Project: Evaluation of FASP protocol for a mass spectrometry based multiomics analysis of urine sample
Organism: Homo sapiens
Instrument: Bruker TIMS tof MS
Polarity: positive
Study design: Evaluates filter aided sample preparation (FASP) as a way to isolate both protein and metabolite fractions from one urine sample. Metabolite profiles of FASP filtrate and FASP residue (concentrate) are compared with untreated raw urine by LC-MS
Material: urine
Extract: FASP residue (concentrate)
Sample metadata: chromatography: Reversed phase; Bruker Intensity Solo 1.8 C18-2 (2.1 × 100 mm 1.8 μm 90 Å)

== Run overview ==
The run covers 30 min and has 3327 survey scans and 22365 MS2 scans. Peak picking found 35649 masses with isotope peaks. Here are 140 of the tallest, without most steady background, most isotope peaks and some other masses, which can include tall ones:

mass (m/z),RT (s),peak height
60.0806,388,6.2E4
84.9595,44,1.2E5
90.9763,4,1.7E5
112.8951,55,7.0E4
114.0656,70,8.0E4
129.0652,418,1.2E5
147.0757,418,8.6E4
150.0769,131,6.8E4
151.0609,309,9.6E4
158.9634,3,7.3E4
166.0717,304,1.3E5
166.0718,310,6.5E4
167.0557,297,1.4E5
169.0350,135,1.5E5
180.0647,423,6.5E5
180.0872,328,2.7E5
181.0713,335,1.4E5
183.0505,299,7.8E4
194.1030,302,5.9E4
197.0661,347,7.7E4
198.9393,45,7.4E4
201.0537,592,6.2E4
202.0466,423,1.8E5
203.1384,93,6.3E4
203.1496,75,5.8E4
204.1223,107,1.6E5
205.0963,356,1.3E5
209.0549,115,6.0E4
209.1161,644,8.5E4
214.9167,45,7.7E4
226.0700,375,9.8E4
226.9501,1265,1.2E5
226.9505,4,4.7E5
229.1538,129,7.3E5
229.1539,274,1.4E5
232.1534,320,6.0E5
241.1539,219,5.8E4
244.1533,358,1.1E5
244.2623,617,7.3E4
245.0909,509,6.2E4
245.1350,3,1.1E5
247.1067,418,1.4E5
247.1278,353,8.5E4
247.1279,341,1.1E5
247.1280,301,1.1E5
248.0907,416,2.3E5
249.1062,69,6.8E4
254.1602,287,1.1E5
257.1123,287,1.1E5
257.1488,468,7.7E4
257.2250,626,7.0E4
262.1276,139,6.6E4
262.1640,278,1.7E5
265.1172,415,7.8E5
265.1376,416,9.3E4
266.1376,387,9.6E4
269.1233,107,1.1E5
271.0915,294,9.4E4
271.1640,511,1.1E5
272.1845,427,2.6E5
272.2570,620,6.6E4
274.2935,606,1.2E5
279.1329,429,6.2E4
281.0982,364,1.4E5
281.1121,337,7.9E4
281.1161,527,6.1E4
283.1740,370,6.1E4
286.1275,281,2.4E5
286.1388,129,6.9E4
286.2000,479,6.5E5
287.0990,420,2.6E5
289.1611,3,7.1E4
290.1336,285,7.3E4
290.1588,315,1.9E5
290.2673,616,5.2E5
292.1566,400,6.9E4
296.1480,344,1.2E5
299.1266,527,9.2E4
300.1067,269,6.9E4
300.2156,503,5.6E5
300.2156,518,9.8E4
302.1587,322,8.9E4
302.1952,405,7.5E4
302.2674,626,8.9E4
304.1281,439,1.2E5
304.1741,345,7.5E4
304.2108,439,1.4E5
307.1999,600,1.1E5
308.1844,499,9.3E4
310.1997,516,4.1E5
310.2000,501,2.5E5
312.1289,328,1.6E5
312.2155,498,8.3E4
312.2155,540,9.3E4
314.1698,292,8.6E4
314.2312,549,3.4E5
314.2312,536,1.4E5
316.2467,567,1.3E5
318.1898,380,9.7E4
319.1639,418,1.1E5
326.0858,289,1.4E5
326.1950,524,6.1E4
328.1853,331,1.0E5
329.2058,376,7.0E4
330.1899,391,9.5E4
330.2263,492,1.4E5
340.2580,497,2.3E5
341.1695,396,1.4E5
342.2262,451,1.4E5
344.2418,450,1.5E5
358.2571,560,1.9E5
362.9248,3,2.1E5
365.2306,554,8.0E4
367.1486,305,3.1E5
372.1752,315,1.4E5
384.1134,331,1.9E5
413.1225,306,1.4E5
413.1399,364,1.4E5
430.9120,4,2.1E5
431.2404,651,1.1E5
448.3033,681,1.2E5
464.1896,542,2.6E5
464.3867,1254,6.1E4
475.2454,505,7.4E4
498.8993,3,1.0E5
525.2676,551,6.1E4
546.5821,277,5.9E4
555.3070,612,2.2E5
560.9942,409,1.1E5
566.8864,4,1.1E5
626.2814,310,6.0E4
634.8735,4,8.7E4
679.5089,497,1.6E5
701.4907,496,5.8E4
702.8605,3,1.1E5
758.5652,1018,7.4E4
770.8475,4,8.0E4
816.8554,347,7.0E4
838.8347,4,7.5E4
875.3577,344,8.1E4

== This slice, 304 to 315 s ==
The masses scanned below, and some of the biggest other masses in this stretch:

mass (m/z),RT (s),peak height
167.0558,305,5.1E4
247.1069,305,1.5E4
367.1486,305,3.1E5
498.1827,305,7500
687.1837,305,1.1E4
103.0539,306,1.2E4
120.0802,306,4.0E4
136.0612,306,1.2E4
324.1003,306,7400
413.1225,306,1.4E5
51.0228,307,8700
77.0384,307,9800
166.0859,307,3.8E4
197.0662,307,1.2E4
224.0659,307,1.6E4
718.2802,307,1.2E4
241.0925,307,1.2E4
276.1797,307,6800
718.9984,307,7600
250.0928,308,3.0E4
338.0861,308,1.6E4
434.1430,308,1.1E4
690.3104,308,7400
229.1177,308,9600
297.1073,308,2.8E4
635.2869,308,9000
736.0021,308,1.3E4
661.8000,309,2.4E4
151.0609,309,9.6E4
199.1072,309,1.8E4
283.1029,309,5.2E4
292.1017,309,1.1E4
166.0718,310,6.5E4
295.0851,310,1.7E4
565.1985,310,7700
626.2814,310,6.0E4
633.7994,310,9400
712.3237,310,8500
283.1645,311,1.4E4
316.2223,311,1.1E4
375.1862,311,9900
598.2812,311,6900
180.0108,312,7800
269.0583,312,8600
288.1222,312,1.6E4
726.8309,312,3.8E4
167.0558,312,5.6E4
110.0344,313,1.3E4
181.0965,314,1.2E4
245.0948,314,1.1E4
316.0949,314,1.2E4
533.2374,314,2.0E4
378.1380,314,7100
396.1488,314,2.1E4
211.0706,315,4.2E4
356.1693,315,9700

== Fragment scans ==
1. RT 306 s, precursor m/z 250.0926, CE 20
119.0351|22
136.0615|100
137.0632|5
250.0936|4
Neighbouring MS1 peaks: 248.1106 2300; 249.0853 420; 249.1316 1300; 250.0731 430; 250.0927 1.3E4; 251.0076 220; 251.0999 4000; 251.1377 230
Ranked ion formulas (unconfirmed): C10H12N5O3+, score 0.74. The first would be C10H11N5O3 as [M+H]+. Under C10H12N5O3+: peaks explained: 136.0615 C5H6N5+, 119.0351 C5H3N4+.

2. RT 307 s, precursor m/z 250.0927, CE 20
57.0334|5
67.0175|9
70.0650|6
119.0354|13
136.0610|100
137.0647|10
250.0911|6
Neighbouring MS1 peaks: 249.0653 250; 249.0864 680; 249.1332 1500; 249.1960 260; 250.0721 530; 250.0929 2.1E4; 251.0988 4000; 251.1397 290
Ranked ion formulas (unconfirmed): C10H12N5O3+, score 0.82. The first would be C10H11N5O3 as [M+H]+. Under C10H12N5O3+: assigned product ions: 136.0610 C5H6N5+, 119.0354 C5H3N4+, 70.0650 C4H8N+, 67.0175 C4H3O+, 57.0334 C3H5O+.

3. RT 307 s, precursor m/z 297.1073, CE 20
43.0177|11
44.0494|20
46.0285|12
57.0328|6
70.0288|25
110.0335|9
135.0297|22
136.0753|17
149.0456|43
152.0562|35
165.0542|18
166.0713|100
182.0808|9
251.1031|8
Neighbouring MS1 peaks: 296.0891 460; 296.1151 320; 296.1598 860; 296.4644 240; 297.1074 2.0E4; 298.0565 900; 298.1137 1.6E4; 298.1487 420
[M+H]+ of C13H16N2O6; a weak lead is NC(CC(=O)NC(Cc1ccc(O)cc1)C(=O)O)C(=O)O or something close to it. (p = 0.51).
Possible structures for C13H16N2O6 [M+H]+ (probability): NC(CC(=O)NC(Cc1ccc(O)cc1)C(=O)O)C(=O)O: 0.24; Aspartyltyrosine, NC(CC(=O)O)C(=O)NC(Cc1ccc(O)cc1)C(=O)O: 0.14; not listed: 0.62
Annotated peaks: 43.0177 C2H3O+; 44.0494 C2H6N+; 46.0285 CH4NO+; 57.0328 C3H5O+; 70.0288 C3H4NO+; 136.0753 C8H10NO+; 149.0456 C8H7NO2+•; 165.0542 C9H9O3+; 166.0713 C5H12NO5+; 182.0808 C9H12NO3+

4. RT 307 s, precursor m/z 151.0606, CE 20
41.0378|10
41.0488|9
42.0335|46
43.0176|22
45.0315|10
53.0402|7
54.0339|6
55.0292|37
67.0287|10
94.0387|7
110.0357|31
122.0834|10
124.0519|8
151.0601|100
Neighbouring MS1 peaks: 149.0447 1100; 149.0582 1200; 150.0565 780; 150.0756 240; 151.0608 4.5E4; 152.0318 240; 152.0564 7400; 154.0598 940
The ion is C6H7N4O+. (p = 0.93).
Annotated peaks: 41.0378 C3H5+; 42.0335 C2H4N+; 43.0176 C2H3O+; 54.0339 C3H4N+ (loss of C3H3N3O); 55.0292 C2H3N2+ (loss of C4H4N2O); 67.0287 C3H3N2+ (loss of C3H4N2O); 94.0387 C4H4N3+ (loss of C2H3NO); 151.0601 C6H7N4O+ precursor

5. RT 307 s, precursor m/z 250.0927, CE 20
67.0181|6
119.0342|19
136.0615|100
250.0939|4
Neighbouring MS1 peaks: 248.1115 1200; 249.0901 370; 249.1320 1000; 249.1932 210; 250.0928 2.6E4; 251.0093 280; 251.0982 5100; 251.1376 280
Ranked ion formulas (unconfirmed): C10H12N5O3+, score 0.68. The first would be C10H11N5O3 as [M+H]+. Under C10H12N5O3+: assigned product ions: 136.0615 C5H6N5+, 119.0342 C5H3N4+, 67.0181 C4H3O+.

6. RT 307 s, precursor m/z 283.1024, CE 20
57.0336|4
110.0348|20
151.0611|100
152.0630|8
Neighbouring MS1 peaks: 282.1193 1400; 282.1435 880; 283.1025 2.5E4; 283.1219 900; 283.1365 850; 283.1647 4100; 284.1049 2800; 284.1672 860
1-Methylinosine, C11H14N4O5, [M+H]+, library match (level 2). SMILES Cn1cnc2c(ncn2C2OC(CO)C(O)C2O)c1=O Stereochemistry is not determined. (Nucleosides, nucleotides, and analogues > Purine nucleosides).
Annotated peaks: 57.0336 C3H5O+; 110.0348 C4H4N3O+; 151.0611 C6H7N4O+ from *n1cnc2c(=O)n(C)cnc21

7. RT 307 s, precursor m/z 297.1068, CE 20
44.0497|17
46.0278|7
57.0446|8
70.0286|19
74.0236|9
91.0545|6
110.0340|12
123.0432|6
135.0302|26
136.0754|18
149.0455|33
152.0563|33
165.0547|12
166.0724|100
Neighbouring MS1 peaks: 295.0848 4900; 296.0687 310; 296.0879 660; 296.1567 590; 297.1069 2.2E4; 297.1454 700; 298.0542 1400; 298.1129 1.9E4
By mass alone: 149.0455 C6H5N4O+, 136.0754 C8H10NO+, 123.0432 C7H7O2+, 110.0340 C4H4N3O+, 91.0545 C7H7+, 74.0236 C2H4NO2+, 70.0286 C3H4NO+, 57.0446 C2H5N2+, 44.0497 C2H6N+.

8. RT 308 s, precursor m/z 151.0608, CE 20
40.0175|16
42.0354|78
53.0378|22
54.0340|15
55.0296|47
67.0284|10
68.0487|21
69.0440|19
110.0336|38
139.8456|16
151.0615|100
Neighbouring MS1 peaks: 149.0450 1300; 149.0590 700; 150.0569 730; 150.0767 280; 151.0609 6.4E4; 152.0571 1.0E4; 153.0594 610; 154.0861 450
Appears at about the same time as scan 6, which has this ion among its fragments, so it may be a piece broken off in the ion source. From this scan alone: The ion is C6H7N4O+. (p = 0.99).
Annotated peaks: 40.0175 C2H2N+; 53.0378 C4H5+ (loss of C2H2N4O); 54.0340 C3H4N+ (loss of C3H3N3O); 55.0296 C2H3N2+ (loss of C4H4N2O); 67.0284 C3H3N2+ (loss of C3H4N2O); 68.0487 C4H6N+ (loss of C2HN3O); 69.0440 C3H5N2+ (loss of C3H2N2O); 110.0336 C4H4N3O+ (loss of C2H3N); 151.0615 C6H7N4O+ precursor

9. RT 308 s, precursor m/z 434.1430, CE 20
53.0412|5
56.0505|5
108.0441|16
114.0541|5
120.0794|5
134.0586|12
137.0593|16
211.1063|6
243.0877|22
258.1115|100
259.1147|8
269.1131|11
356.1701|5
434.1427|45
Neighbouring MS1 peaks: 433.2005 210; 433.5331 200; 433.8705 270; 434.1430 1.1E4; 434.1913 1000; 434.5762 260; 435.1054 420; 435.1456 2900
Best ion formula, uncertain: C21H24NO9+. (p = 0.55).
Annotated peaks: 108.0441 C6H6NO+; 114.0541 C5H8NO2+; 120.0794 C8H10N+; 134.0586 C8H8NO+; 137.0593 C8H9O2+; 243.0877 C14H13NO3+•; 258.1115 C15H16NO3+; 434.1427 C21H24NO9+ precursor

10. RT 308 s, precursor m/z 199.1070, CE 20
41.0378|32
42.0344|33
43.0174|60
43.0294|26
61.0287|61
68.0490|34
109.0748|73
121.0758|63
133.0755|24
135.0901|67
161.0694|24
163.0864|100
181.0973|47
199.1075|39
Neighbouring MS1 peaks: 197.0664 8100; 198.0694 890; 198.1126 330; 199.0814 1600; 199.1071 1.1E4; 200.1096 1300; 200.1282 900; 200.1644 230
C9H15N2O3+; most likely C9H14N2O3 as [M+H]+. No structure assigned. (p = 0.91).
Possible structures for C9H14N2O3 [M+H]+ (probability): 2-Methyl-3-(2',3',4'-trihydroxybutyl)pyrazine, Cc1nccnc1CC(O)C(O)CO: 0.34; 4-(6-methylpyrazin-2-yl)butane-1,2,3-triol, Cc1cncc(CC(O)C(O)CO)n1: 0.07; not listed: 0.59
Annotated peaks: 41.0378 C3H5+; 42.0344 C2H4N+; 43.0174 C2H3O+; 61.0287 C2H5O2+; 68.0490 C4H6N+; 109.0748 C6H9N2+ (loss of C3H6O3); 121.0758 C7H9N2+ (loss of C2H6O3); 133.0755 C8H9N2+; 163.0864 C9H11N2O+ (loss of 2 H2O); 181.0973 C9H13N2O2+ (loss of H2O); 199.1075 C9H15N2O3+ precursor

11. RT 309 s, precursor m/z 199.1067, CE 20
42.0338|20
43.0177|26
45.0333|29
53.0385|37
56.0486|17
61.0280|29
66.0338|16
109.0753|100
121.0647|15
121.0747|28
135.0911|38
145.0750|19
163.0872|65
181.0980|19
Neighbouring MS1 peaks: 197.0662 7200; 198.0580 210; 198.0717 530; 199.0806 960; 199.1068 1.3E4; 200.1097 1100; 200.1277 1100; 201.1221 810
C9H15N2O3+; most likely C9H14N2O3 as [M+H]+. No structure assigned. (p = 0.73).
Possible structures for C9H14N2O3 [M+H]+ (probability): 2-Methyl-3-(2',3',4'-trihydroxybutyl)pyrazine, Cc1nccnc1CC(O)C(O)CO: 0.30; 4-(6-methylpyrazin-2-yl)butane-1,2,3-triol, Cc1cncc(CC(O)C(O)CO)n1: 0.03; not listed: 0.67
Annotated peaks: 42.0338 C2H4N+; 43.0177 C2H3O+; 45.0333 C2H5O+; 53.0385 C4H5+; 56.0486 C3H6N+; 61.0280 C2H5O2+; 66.0338 C4H4N+; 109.0753 C6H9N2+ (loss of C3H6O3); 121.0647 C8H9O+ (loss of CH6N2O2); 121.0747 C7H9N2+ (loss of C2H6O3); 135.0911 C8H11N2+ (loss of CH2O2 + H2O); 145.0750 C9H9N2+ (loss of 3 H2O)

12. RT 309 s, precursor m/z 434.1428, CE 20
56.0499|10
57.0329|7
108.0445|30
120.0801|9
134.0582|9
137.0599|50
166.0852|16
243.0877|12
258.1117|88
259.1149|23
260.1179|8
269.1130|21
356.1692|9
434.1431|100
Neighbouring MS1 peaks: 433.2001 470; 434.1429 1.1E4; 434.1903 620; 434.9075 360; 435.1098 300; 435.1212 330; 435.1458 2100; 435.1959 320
Best ion formula, uncertain: C21H24NO9+. (p = 0.57).
Annotated peaks: 56.0499 C3H6N+; 57.0329 C3H5O+; 108.0445 C6H6NO+; 120.0801 C8H10N+; 137.0599 C8H9O2+; 166.0852 C9H12NO2+; 243.0877 C14H13NO3+•; 258.1117 C15H16NO3+; 434.1431 C21H24NO9+ precursor

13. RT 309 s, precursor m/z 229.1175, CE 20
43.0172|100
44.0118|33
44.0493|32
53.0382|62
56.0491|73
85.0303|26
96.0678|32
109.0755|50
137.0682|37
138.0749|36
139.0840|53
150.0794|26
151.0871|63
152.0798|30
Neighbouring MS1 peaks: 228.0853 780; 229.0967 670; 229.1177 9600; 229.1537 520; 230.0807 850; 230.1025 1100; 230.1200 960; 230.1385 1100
Best ion formula, uncertain: C10H17N2O4+. (p = 0.54).
Annotated peaks: 43.0172 C2H3O+; 44.0493 C2H6N+; 53.0382 C4H5+; 56.0491 C3H6N+; 109.0755 C6H9N2+; 138.0749 C4H12NO4+ (loss of C6H5N)

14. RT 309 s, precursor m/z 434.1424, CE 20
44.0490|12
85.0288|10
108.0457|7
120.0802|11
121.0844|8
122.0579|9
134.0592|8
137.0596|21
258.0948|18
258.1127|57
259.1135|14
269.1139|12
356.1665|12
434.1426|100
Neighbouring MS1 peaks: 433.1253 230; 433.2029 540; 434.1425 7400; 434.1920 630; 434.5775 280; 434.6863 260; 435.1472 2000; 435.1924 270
Best ion formula, uncertain: C21H24NO9+.

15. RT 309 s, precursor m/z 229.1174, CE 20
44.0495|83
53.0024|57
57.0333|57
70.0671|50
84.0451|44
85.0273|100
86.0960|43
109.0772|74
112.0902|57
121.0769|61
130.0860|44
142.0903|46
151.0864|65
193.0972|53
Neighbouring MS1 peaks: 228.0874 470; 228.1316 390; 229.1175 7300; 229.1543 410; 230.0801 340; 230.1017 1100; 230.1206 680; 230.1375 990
Best ion formula, uncertain: C10H17N2O4+. (p = 0.54).
Annotated peaks: 44.0495 C2H6N+; 53.0024 C3HO+; 57.0333 C3H5O+; 85.0273 C4H5O2+; 86.0960 C5H12N+; 130.0860 C6H12NO2+ (loss of C4H5NO2); 151.0864 C8H11N2O+ (loss of C2H6O3); 193.0972 C10H13N2O2+ (loss of 2 H2O)

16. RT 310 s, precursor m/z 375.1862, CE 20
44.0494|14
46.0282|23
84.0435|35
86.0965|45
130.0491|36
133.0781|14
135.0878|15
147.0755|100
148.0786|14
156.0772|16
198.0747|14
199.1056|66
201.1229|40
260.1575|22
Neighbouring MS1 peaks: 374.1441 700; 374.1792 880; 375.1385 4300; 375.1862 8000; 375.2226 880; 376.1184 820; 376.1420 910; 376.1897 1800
Best ion formula, uncertain: C15H27N4O7+. The call may need more than this one scan. (p = 0.69).
Annotated peaks: 44.0494 C2H6N+; 46.0282 CH4NO+; 84.0435 C4H6NO+; 86.0965 C5H12N+; 130.0491 C5H8NO3+; 147.0755 C5H11N2O3+; 198.0747 C9H12NO4+; 201.1229 C9H17N2O3+

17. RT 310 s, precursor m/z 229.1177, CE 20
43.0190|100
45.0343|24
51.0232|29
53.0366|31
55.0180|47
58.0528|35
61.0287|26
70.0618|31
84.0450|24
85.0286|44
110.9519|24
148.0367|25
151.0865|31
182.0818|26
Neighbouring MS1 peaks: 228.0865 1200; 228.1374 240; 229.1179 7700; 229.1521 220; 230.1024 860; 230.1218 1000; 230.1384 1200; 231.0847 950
By mass alone: 151.0865 C8H11N2O+, 85.0286 C4H5O2+, 61.0287 C2H5O2+, 55.0180 C3H3O+, 51.0232 C4H3+.

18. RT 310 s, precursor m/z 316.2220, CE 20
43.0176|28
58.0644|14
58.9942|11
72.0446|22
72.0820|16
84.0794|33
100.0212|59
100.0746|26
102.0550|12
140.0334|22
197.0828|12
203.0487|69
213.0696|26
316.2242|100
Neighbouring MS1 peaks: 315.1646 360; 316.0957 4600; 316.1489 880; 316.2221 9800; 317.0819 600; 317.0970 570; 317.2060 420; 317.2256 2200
By mass alone: 102.0550 C4H8NO2+, 72.0446 C3H6NO+, 58.0644 C3H8N+, 43.0176 C2H3O+.

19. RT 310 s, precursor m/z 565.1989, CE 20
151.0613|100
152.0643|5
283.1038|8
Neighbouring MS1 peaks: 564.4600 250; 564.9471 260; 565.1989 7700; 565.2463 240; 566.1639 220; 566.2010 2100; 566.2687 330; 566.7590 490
Appears at about the same time as scan 6, and the two masses fit one molecule, C11H14N4O5, as [M+H]+ there and [2M+H]+ here. So this ion is probably C22H29N8O10+.
Annotated peaks: 151.0613 C6H7N4O+; 283.1038 C12H11N8O+

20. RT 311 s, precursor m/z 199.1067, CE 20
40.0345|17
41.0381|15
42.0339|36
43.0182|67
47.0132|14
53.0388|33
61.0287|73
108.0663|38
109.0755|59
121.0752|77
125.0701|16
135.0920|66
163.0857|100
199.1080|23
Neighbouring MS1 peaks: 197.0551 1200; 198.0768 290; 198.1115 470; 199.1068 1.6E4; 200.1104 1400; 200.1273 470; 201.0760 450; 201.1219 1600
The ion is C9H15N2O3+. (p = 1.00). Class: Diazines.
Annotated peaks: 41.0381 C3H5+; 42.0339 C2H4N+; 43.0182 C2H3O+; 47.0132 CH3O2+; 53.0388 C4H5+; 61.0287 C2H5O2+; 109.0755 C6H9N2+ (loss of C3H6O3); 121.0752 C7H9N2+ (loss of C2H6O3); 125.0701 C6H9N2O+ (loss of C3H6O2); 135.0920 C8H11N2+ (loss of CH2O2 + H2O); 163.0857 C9H11N2O+ (loss of 2 H2O); 199.1080 C9H15N2O3+ precursor

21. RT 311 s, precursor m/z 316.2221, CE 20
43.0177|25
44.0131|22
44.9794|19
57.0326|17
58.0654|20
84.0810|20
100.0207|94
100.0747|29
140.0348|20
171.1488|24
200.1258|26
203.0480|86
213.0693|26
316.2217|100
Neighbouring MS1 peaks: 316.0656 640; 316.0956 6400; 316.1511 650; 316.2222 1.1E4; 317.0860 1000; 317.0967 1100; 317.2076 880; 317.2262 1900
By mass alone: 171.1488 C9H19N2O+, 84.0810 C5H10N+, 58.0654 C3H8N+, 43.0177 C2H3O+.

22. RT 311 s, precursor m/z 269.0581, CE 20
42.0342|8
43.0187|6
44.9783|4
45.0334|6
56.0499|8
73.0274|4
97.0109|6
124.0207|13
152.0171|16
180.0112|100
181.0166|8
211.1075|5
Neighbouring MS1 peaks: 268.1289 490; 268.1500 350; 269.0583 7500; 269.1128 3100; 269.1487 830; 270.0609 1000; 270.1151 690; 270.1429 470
Best ion formula, uncertain: C11H13N2O4S+. (p = 0.69).
Annotated peaks: 42.0342 C2H4N+; 44.9783 CHS+; 45.0334 C2H5O+; 56.0499 C3H6N+; 73.0274 C3H5O2+; 97.0109 C5H5S+; 124.0207 C6H6NS+; 180.0112 C8H6NO2S+ (loss of C3H7NO2)

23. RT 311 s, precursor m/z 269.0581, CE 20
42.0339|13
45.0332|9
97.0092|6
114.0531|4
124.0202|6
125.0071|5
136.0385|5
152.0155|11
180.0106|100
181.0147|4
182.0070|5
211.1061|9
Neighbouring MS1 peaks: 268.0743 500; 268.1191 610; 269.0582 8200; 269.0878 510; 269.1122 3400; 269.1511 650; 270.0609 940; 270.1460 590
Best ion formula, uncertain: C11H13N2O4S+. (p = 0.69).
Annotated peaks: 42.0339 C2H4N+; 45.0332 C2H5O+; 124.0202 C6H6NS+; 136.0385 C7H6NO2+; 152.0155 C7H6NOS+; 180.0106 C8H6NO2S+ (loss of C3H7NO2)

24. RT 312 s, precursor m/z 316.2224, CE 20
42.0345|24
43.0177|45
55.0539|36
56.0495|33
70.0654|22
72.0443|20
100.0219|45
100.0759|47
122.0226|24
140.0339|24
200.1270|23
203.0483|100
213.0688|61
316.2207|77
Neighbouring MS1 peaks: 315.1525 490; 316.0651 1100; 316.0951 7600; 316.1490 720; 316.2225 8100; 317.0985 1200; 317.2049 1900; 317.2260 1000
By mass alone: 100.0759 C5H10NO+, 72.0443 C3H6NO+, 70.0654 C4H8N+, 56.0495 C3H6N+, 55.0539 C4H7+, 43.0177 C2H3O+. The spectrum may be mixed.

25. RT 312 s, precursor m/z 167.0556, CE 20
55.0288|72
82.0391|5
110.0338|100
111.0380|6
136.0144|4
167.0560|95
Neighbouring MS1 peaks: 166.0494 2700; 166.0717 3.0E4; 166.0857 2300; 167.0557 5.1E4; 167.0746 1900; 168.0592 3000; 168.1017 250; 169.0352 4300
[M+H]+ of 1-Methylxanthine (C6H6N4O2); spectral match. Cn1c(=O)[nH]c2nc[nH]c2c1=O A positional isomer or stereoisomer could give the same spectrum. (Organoheterocyclic compounds / Imidazopyrimidines).
Annotated peaks: 55.0288 C2H3N2+; 82.0391 C3H4N3+ (loss of C3H3NO2); 110.0338 C4H4N3O+ (loss of C2H3NO); 167.0560 C6H7N4O2+ precursor

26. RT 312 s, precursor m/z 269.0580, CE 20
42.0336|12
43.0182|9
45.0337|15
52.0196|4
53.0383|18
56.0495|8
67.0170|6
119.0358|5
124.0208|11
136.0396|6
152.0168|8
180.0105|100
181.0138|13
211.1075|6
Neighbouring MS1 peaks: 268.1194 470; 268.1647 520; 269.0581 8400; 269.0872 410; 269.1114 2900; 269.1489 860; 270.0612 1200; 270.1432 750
Ranked ion formulas (unconfirmed): C11H13N2O4S+, score 0.87. The first would be C11H12N2O4S as [M+H]+. Under C11H13N2O4S+: peaks explained: 180.0105 C8H6NO2S+, 152.0168 C7H6NOS+, 136.0396 C7H6NO2+, 124.0208 C6H6NS+, 67.0170 C4H3O+, 56.0495 C3H6N+, 53.0383 C4H5+, 45.0337 C2H5O+, 43.0182 C2H3O+, 42.0336 C2H4N+.

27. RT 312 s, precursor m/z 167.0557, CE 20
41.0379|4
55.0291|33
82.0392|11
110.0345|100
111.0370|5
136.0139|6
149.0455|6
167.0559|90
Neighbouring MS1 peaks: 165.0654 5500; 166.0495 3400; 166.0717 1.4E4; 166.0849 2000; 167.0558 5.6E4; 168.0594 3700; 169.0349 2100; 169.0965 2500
The ion is C6H7N4O2+. (p = 1.00). Class: Imidazopyrimidines.
Annotated peaks: 41.0379 C3H5+; 55.0291 C2H3N2+; 82.0392 C3H4N3+ (loss of C3H3NO2); 110.0345 C4H4N3O+ (loss of C2H3NO); 149.0455 C6H5N4O+ (loss of H2O); 167.0559 C6H7N4O2+ precursor

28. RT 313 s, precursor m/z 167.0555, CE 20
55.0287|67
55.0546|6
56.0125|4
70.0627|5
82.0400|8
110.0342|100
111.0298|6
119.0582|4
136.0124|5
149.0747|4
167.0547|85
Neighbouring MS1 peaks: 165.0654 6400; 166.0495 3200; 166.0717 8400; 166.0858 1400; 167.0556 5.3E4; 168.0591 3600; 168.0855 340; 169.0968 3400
The ion is C6H7N4O2+. (p = 1.00). Class: Imidazopyrimidines.
Annotated peaks: 55.0287 C2H3N2+; 55.0546 C4H7+; 56.0125 C2H2NO+; 82.0400 C3H4N3+ (loss of C3H3NO2); 110.0342 C4H4N3O+ (loss of C2H3NO); 167.0547 C6H7N4O2+ precursor

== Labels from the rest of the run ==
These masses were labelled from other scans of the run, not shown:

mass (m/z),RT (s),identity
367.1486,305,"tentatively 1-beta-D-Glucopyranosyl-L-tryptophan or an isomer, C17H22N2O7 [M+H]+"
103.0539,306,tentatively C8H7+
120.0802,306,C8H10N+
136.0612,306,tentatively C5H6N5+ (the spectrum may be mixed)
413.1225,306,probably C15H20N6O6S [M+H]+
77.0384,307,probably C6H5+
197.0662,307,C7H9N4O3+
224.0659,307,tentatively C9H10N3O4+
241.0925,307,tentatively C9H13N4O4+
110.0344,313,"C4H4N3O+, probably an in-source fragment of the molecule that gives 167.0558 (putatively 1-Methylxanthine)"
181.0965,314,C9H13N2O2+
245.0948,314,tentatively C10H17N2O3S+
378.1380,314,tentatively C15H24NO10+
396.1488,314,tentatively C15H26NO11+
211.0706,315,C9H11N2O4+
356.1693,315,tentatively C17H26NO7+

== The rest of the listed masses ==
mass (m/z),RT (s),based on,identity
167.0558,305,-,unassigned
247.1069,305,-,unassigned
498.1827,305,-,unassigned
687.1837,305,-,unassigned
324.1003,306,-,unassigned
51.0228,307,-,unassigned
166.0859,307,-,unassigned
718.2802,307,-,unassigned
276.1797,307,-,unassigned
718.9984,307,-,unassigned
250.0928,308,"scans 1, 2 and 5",unassigned
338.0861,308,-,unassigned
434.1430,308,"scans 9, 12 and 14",tentatively C21H24NO9+
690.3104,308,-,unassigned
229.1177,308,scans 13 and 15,tentatively C10H17N2O4+
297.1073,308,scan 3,"tentatively NC(CC(=O)NC(Cc1ccc(O)cc1)C(=O)O)C(=O)O or an isomer, C13H16N2O6 [M+H]+"
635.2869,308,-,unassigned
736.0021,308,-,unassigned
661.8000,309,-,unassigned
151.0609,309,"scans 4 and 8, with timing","C6H7N4O+, probably an in-source fragment of the molecule that gives 283.1029 (putatively 1-Methylinosine)"
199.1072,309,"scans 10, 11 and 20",probably C9H14N2O3 [M+H]+
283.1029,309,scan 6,"putatively 1-Methylinosine, C11H14N4O5 [M+H]+"
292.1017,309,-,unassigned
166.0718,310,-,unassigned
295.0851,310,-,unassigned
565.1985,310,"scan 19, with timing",probably [2M+H]+ of the molecule that gives 283.1029 (putatively 1-Methylinosine)
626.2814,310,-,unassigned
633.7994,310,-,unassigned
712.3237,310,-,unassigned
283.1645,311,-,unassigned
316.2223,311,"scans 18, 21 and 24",unassigned
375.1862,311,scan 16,tentatively C15H27N4O7+
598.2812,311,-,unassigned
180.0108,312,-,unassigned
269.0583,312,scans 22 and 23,tentatively C11H13N2O4S+
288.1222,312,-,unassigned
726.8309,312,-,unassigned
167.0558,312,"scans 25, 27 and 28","putatively 1-Methylxanthine, C6H6N4O2 [M+H]+"
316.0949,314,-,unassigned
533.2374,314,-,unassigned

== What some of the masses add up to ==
- At 309 s, 3 masses probably come from one molecule, putatively 1-Methylinosine (C11H14N4O5): 283.1029 [M+H]+, 565.1985 [2M+H]+ and 151.0609 fragment.
- At 312 s, 2 masses probably come from one molecule, putatively 1-Methylxanthine (C6H6N4O2): 167.0558 [M+H]+ and 110.0344 fragment.